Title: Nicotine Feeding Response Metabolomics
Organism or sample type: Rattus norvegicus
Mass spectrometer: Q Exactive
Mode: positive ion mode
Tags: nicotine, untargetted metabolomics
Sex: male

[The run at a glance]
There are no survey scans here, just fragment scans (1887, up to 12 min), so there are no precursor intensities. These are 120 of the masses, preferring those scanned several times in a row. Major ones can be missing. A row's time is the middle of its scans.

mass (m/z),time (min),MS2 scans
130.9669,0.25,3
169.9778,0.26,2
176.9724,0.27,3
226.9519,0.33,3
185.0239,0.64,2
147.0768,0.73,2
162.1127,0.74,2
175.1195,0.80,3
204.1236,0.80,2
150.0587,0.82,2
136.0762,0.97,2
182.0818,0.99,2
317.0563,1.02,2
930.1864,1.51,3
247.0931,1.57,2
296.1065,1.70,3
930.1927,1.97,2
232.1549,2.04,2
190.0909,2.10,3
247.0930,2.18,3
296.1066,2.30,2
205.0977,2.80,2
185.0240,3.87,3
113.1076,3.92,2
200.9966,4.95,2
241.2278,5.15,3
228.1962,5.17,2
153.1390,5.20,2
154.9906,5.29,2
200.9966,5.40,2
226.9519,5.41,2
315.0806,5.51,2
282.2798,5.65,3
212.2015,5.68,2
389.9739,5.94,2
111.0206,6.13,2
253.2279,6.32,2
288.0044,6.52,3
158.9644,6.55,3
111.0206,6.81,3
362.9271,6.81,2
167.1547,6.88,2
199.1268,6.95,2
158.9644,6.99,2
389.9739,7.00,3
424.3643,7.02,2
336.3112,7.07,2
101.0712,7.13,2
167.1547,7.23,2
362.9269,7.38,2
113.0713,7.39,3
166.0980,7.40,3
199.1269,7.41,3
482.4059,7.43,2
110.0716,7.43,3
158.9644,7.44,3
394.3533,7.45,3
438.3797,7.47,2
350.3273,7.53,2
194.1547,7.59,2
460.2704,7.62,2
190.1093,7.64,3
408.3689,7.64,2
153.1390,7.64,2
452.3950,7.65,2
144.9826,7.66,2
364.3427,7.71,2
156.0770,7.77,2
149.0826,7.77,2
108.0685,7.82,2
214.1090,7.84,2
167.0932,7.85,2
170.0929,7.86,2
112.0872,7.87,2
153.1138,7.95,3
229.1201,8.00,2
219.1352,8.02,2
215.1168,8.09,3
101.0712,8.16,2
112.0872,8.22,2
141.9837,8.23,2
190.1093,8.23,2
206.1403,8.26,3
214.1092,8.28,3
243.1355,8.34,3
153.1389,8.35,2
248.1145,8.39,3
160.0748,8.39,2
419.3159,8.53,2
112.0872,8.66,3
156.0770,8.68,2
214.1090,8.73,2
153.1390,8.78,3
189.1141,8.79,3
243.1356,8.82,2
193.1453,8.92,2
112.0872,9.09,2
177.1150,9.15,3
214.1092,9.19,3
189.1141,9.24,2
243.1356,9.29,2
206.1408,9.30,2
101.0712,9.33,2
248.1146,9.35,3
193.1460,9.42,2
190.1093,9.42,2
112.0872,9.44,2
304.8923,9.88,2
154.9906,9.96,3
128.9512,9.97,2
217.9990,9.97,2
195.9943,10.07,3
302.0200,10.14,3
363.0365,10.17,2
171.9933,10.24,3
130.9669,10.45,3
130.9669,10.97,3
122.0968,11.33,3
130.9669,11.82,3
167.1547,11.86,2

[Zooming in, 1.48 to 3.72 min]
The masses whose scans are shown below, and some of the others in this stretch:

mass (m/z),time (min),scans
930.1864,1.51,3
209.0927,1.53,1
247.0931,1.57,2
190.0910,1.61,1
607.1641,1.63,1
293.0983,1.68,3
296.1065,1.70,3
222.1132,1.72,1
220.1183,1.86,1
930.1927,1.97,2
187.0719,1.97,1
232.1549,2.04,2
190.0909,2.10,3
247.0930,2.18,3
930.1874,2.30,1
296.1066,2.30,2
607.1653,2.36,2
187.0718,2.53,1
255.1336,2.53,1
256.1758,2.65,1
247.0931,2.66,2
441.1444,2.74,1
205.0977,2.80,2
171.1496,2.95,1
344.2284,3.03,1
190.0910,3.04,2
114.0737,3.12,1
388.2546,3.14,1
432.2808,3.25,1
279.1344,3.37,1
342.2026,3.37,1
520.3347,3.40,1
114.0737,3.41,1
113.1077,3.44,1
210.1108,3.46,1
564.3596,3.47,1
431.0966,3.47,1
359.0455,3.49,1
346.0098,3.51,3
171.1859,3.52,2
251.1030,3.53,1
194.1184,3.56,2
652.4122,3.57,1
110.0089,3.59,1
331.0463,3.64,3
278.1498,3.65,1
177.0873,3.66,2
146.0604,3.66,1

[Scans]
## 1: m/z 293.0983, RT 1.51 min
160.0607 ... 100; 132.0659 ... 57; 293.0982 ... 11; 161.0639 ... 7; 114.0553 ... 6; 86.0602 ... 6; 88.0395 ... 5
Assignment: C10H16N2O8, seen as [M+H]+. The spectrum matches EDTA, O=C(O)CN(CCN(CC(=O)O)CC(=O)O)CC(=O)O (MSI level 2). Belongs to Organic acids and derivatives > Carboxylic acids and derivatives.
Peaks:
  293.0982 precursor
  160.0607 C6H10NO4+ (piece *CCN(CC(=O)O)CC(=O)O)
  132.0659 C5H10NO3+
  114.0553 C5H8NO2+
  88.0395 C3H6NO2+
  86.0602 C4H8NO+

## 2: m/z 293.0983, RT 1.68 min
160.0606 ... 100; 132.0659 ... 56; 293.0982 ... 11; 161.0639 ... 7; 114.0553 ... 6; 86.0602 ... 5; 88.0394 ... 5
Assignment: Putatively EDTA (C10H16N2O8, [M+H]+): O=C(O)CN(CCN(CC(=O)O)CC(=O)O)CC(=O)O.
Peaks:
  293.0982 precursor
  160.0606 C6H10NO4+ (piece *CCN(CC(=O)O)CC(=O)O)
  132.0659 C5H10NO3+
  114.0553 C5H8NO2+
  88.0394 C3H6NO2+
  86.0602 C4H8NO+

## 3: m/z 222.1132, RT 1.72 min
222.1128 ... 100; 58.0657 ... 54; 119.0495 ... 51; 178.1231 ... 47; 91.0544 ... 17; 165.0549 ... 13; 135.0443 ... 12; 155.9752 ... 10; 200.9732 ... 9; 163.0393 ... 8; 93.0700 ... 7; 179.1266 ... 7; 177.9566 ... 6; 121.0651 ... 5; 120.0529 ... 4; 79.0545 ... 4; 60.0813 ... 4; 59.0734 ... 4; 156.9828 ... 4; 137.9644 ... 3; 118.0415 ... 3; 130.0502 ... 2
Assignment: Composition C12H16NO3+; not identified further.
Peaks:
  222.1128 precursor
  178.1231 C11H16NO+ (CO2 lost)
  165.0549 C9H9O3+ (C3H7N lost)
  163.0393 C9H7O3+ (C3H9N lost)
  135.0443 C8H7O2+ (C4H9NO lost)
  130.0502 C5H8NO3+ (C7H8 lost)
  121.0651 C8H9O+
  119.0495 C8H7O+
  93.0700 C7H9+
  91.0544 C7H7+
  79.0545 C6H7+
  60.0813 C3H10N+
  58.0657 C3H8N+

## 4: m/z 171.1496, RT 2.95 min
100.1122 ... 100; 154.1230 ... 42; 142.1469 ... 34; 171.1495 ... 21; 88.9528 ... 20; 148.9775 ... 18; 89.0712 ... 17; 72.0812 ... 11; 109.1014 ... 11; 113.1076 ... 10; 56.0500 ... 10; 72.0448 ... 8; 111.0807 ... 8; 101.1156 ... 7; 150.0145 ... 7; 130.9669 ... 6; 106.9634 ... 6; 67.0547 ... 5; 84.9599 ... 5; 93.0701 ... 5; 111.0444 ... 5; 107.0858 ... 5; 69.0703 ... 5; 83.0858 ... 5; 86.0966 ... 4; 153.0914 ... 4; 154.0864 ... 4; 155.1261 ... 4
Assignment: Likely formula C9H18N2O ([M+H]+, ion C9H19N2O+).
Peaks:
  171.1495 precursor
  154.1230 C9H16NO+ (NH3 lost)
  113.1076 C6H13N2+ (C3H6O lost)
  111.0807 C7H11O+ (C2H8N2 lost)
  109.1014 C8H13+ (CH6N2O lost)
  107.0858 C8H11+
  100.1122 C6H14N+ (C3H5NO lost)
  93.0701 C7H9+
  89.0712 C3H9N2O+ (C6H10 lost)
  86.0966 C5H12N+ (C4H7NO lost)
  83.0858 C6H11+ (C3H8N2O lost)
  72.0812 C4H10N+ (C5H9NO lost)
  72.0448 C3H6NO+ (C6H13N lost)
  69.0703 C5H9+
  67.0547 C5H7+
  56.0500 C3H6N+

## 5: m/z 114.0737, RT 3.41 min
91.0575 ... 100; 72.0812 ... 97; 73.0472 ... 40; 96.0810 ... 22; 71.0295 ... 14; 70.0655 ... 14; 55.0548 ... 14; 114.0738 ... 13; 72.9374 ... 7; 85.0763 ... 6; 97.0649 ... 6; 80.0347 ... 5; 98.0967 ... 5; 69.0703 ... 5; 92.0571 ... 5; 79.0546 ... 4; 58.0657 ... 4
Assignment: No formula scored well. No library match.

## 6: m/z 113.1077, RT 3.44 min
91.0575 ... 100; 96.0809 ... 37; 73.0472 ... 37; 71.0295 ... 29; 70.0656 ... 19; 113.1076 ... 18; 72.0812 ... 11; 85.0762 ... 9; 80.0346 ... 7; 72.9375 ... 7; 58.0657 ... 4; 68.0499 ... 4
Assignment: Likely formula C6H12N2 ([M+H]+, ion C6H13N2+). Some main peaks are unassigned, so the spectrum may be mixed.

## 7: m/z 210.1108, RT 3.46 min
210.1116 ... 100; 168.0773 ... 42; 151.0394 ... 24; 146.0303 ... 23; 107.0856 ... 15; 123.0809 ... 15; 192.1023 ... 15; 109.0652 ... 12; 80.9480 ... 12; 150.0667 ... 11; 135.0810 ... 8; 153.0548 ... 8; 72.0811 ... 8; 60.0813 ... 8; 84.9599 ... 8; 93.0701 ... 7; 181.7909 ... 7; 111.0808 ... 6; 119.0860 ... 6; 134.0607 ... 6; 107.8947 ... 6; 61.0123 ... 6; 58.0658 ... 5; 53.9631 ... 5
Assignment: Composition C9H17NNaO3+; not identified further. Another ion of the same compound would help confirm this.

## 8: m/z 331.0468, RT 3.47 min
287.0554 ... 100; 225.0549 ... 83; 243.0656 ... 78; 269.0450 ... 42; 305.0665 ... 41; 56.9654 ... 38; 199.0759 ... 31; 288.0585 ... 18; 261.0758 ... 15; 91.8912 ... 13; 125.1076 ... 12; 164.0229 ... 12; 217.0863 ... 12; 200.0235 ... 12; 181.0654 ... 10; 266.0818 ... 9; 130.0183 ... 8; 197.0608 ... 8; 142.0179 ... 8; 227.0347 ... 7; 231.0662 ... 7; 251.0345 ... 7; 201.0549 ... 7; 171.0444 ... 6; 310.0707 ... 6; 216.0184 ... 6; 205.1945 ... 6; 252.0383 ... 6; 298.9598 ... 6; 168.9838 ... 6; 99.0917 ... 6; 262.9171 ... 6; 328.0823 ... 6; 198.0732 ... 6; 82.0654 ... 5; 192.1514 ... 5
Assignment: Small ions: 125.1076 C7H13N2+, 99.0917 C5H11N2+, 82.0654 C5H8N+. No formula scored well. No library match.

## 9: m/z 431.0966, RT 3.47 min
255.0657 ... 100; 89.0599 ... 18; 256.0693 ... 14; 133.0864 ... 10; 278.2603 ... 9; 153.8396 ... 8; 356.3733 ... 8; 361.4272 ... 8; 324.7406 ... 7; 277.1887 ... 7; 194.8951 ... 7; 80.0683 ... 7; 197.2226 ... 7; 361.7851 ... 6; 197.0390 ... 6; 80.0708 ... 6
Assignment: Small ions: 133.0864 C6H13O3+, 89.0599 C4H9O2+. Commonly read as 89.0599 (polyethylene glycol unit), though other structures fit. Candidate ion formulas, none certain: C22H20FO6S+, score 0.14; C21H19O10+, score 0.09. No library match.

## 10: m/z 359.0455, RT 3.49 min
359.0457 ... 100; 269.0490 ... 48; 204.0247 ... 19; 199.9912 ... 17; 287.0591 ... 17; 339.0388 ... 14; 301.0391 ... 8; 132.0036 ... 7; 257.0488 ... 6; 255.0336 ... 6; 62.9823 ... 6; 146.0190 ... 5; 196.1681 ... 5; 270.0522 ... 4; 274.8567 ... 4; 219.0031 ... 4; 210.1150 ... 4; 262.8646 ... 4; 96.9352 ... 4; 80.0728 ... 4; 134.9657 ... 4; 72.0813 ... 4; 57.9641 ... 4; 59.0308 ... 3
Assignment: Losses from the precursor: HF to 339.0388. Small ions: 72.0813 C4H10N+. No formula scored well. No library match.

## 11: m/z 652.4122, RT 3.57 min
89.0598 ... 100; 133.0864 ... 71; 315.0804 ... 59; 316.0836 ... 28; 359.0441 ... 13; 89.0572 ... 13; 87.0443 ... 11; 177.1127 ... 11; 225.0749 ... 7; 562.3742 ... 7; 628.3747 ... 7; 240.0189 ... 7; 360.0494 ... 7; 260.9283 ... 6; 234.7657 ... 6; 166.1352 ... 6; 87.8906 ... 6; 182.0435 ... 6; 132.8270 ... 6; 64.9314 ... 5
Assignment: Tentative composition C28H62NO15+.
Peaks:
  177.1127 C8H17O4+
  133.0864 C6H13O3+
  89.0598 C4H9O2+
  87.0443 C4H7O2+

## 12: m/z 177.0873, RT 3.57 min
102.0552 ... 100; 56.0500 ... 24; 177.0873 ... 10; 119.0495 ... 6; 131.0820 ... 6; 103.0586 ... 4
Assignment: [M+H]+ of C6H12N2O4, probably Ethylenediaminediacetic acid, O=C(O)CNCCNCC(=O)O. Likely class: Carboxylic acids and derivatives.
Peaks:
  177.0873 precursor
  131.0820 C5H11N2O2+ (CH2O2 lost)
  102.0552 C4H8NO2+ (piece *CCNCC(=O)O)
  56.0500 C3H6N+
Candidates for C6H12N2O4 [M+H]+, with the chance of each:
  Ethylenediaminediacetic acid, O=C(O)CNCCNCC(=O)O: 72%
  2-[2-aminoethyl(carboxymethyl)amino]acetic acid, NCCN(CC(=O)O)CC(=O)O: 11%
  none of these: 17%

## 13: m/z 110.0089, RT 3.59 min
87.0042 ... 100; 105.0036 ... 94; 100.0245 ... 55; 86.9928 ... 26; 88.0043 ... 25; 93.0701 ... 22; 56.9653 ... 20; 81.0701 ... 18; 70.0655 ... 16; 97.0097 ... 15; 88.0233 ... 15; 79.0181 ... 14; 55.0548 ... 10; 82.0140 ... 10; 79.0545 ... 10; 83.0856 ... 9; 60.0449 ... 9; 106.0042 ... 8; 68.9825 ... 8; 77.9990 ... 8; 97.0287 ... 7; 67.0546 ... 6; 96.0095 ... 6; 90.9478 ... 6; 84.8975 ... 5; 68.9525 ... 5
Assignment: Reads as magnesium adduct ion (MgC3H4NO2+).

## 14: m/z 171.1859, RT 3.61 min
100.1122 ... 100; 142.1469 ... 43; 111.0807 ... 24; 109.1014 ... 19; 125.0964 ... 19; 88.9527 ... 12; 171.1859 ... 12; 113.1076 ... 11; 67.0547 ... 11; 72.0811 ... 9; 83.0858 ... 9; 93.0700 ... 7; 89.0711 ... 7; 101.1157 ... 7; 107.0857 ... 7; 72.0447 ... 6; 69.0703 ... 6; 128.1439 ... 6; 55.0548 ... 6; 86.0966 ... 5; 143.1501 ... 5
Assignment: Likely formula C10H22N2 ([M+H]+, ion C10H23N2+).
Peaks:
  171.1859 precursor
  128.1439 C8H18N+ (C2H5N lost)
  113.1076 C6H13N2+ (C4H10 lost)
  100.1122 C6H14N+ (C4H9N lost)
  93.0700 C7H9+
  86.0966 C5H12N+ (C5H11N lost)
  83.0858 C6H11+ (C4H12N2 lost)
  72.0811 C4H10N+ (C6H13N lost)
  69.0703 C5H9+
  67.0547 C5H7+
  55.0548 C4H7+

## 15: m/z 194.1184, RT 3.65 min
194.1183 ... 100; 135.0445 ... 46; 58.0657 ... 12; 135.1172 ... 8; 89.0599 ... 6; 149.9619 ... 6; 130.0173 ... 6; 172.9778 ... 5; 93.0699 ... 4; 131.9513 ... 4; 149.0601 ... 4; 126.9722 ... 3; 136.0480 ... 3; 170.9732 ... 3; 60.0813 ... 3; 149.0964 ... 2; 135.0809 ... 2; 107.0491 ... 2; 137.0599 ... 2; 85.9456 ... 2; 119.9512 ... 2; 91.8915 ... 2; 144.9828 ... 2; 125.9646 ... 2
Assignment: Tentative composition C11H16NO2+.
Peaks:
  194.1183 precursor
  149.0964 C10H13O+ (CH3NO lost)
  149.0601 C9H9O2+ (C2H7N lost)
  137.0599 C8H9O2+ (C3H7N lost)
  135.1172 C10H15+ (CHNO2 lost)
  135.0809 C9H11O+ (C2H5NO lost)
  135.0445 C8H7O2+ (C3H9N lost)
  107.0491 C7H7O+ (C4H9NO lost)
  93.0699 C7H9+
  60.0813 C3H10N+
  58.0657 C3H8N+
Candidates for C11H16NO2 [M]+, with the chance of each:
  (3-carboxyphenyl)methyl-trimethylazanium, C[N+](C)(C)Cc1cccc(C(=O)O)c1: 46%
  (4-carboxyphenyl)methyl-trimethylazanium, C[N+](C)(C)Cc1ccc(C(=O)O)cc1: 5%
  none of these: 49%

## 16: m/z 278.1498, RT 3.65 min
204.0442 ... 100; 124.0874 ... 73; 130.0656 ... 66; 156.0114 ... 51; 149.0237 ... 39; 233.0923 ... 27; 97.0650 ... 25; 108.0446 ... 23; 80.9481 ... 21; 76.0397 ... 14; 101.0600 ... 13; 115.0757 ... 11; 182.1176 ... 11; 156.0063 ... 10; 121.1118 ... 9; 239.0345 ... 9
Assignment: Likely formula C14H16N2O3 ([M+NH4]+, ion C14H20N3O3+). A better scan would help confirm this.
Peaks:
  233.0923 C12H13N2O3+ (C2H7N lost)
  182.1176 C10H16NO2+ (C4H4N2O lost)
  149.0237 C8H5O3+
  130.0656 C9H8N+
  124.0874 C6H10N3+
  115.0757 C6H11O2+
  108.0446 C6H6NO+
  101.0600 C5H9O2+
  97.0650 C6H9O+
  76.0397 C2H6NO2+
Candidates for C14H16N2O3 [M+NH4]+, with the chance of each:
  ethyl 2-[[2-(1H-indol-3-yl)acetyl]amino]acetate, CCOC(=O)CNC(=O)Cc1c[nH]c2ccccc12: 13%
  none of these: 87%

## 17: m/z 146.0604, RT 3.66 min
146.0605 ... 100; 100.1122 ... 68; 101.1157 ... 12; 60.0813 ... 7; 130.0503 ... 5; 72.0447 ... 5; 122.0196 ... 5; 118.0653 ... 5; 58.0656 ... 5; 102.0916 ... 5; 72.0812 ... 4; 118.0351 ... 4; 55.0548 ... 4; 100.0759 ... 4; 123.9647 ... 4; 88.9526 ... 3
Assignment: Tentative composition C9H8NO+. This spectrum alone may not be enough to confirm it.

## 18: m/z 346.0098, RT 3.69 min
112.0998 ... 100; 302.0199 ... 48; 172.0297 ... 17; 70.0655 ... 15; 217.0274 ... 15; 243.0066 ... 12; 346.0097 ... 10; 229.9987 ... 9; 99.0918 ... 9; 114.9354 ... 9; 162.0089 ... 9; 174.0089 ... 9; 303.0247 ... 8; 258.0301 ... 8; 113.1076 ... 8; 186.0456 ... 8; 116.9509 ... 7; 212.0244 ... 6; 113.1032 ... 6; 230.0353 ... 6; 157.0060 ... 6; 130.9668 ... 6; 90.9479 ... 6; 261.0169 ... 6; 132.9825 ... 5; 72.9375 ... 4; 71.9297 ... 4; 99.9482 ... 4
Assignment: Losses from the precursor: CO2 to 302.0199. Small ions: 113.1076 C6H13N2+, 99.0918 C5H11N2+, 70.0655 C4H8N+. Commonly read as 70.0655 (proline immonium), though other structures fit. No formula scored well. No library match.

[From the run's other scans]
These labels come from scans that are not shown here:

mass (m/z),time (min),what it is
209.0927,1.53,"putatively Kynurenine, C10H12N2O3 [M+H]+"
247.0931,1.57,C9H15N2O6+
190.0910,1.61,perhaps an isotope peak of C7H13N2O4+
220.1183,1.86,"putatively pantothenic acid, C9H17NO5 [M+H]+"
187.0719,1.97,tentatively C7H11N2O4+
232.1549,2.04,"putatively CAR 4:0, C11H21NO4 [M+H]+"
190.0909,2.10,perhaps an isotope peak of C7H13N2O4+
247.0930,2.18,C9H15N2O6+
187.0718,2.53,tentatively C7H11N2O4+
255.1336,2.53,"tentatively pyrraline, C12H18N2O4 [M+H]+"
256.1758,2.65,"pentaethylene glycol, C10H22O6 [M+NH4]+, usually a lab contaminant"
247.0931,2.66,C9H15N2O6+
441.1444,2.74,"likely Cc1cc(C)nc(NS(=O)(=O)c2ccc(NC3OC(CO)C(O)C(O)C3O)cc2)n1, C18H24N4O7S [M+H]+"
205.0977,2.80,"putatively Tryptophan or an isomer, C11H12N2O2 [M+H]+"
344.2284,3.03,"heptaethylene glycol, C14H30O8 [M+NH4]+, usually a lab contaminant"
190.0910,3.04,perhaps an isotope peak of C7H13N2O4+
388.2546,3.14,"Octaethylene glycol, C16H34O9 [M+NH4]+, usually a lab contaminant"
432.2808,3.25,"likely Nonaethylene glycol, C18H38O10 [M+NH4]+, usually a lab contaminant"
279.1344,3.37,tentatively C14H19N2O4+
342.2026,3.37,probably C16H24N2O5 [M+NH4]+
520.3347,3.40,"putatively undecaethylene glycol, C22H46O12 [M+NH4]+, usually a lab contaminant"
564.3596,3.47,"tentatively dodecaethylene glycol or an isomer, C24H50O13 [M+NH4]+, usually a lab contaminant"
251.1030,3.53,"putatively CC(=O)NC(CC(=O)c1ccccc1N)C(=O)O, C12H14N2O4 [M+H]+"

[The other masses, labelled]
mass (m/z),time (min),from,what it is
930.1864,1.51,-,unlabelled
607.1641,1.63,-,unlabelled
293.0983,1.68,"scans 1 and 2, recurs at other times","putatively EDTA, C10H16N2O8 [M+H]+, usually a lab contaminant (perhaps background, or a peak's tail)"
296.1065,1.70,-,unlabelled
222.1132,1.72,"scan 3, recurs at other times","C12H16NO3+ (perhaps background, or a peak's tail)"
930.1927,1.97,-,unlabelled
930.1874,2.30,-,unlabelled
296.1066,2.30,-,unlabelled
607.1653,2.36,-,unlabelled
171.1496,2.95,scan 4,probably C9H18N2O [M+H]+
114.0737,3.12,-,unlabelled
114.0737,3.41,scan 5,unlabelled
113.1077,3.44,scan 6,probably C6H12N2 [M+H]+ (the spectrum may be mixed)
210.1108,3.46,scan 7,probably C9H17NNaO3+
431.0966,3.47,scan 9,unlabelled
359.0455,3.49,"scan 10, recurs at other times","unlabelled (perhaps background, or a peak's tail)"
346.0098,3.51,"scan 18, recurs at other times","unlabelled (perhaps background, or a peak's tail)"
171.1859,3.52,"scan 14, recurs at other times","probably C10H22N2 [M+H]+ (perhaps background, or a peak's tail)"
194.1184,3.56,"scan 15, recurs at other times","tentatively C11H16NO2+ (perhaps background, or a peak's tail)"
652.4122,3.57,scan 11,tentatively C28H62NO15+
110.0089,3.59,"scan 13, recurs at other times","probably a magnesium adduct ion (perhaps background, or a peak's tail)"
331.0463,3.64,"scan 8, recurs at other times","unlabelled (perhaps background, or a peak's tail)"
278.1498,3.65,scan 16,probably C14H16N2O3 [M+NH4]+
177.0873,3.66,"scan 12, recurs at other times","likely Ethylenediaminediacetic acid, C6H12N2O4 [M+H]+ (perhaps background, or a peak's tail)"
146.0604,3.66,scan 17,tentatively C9H8NO+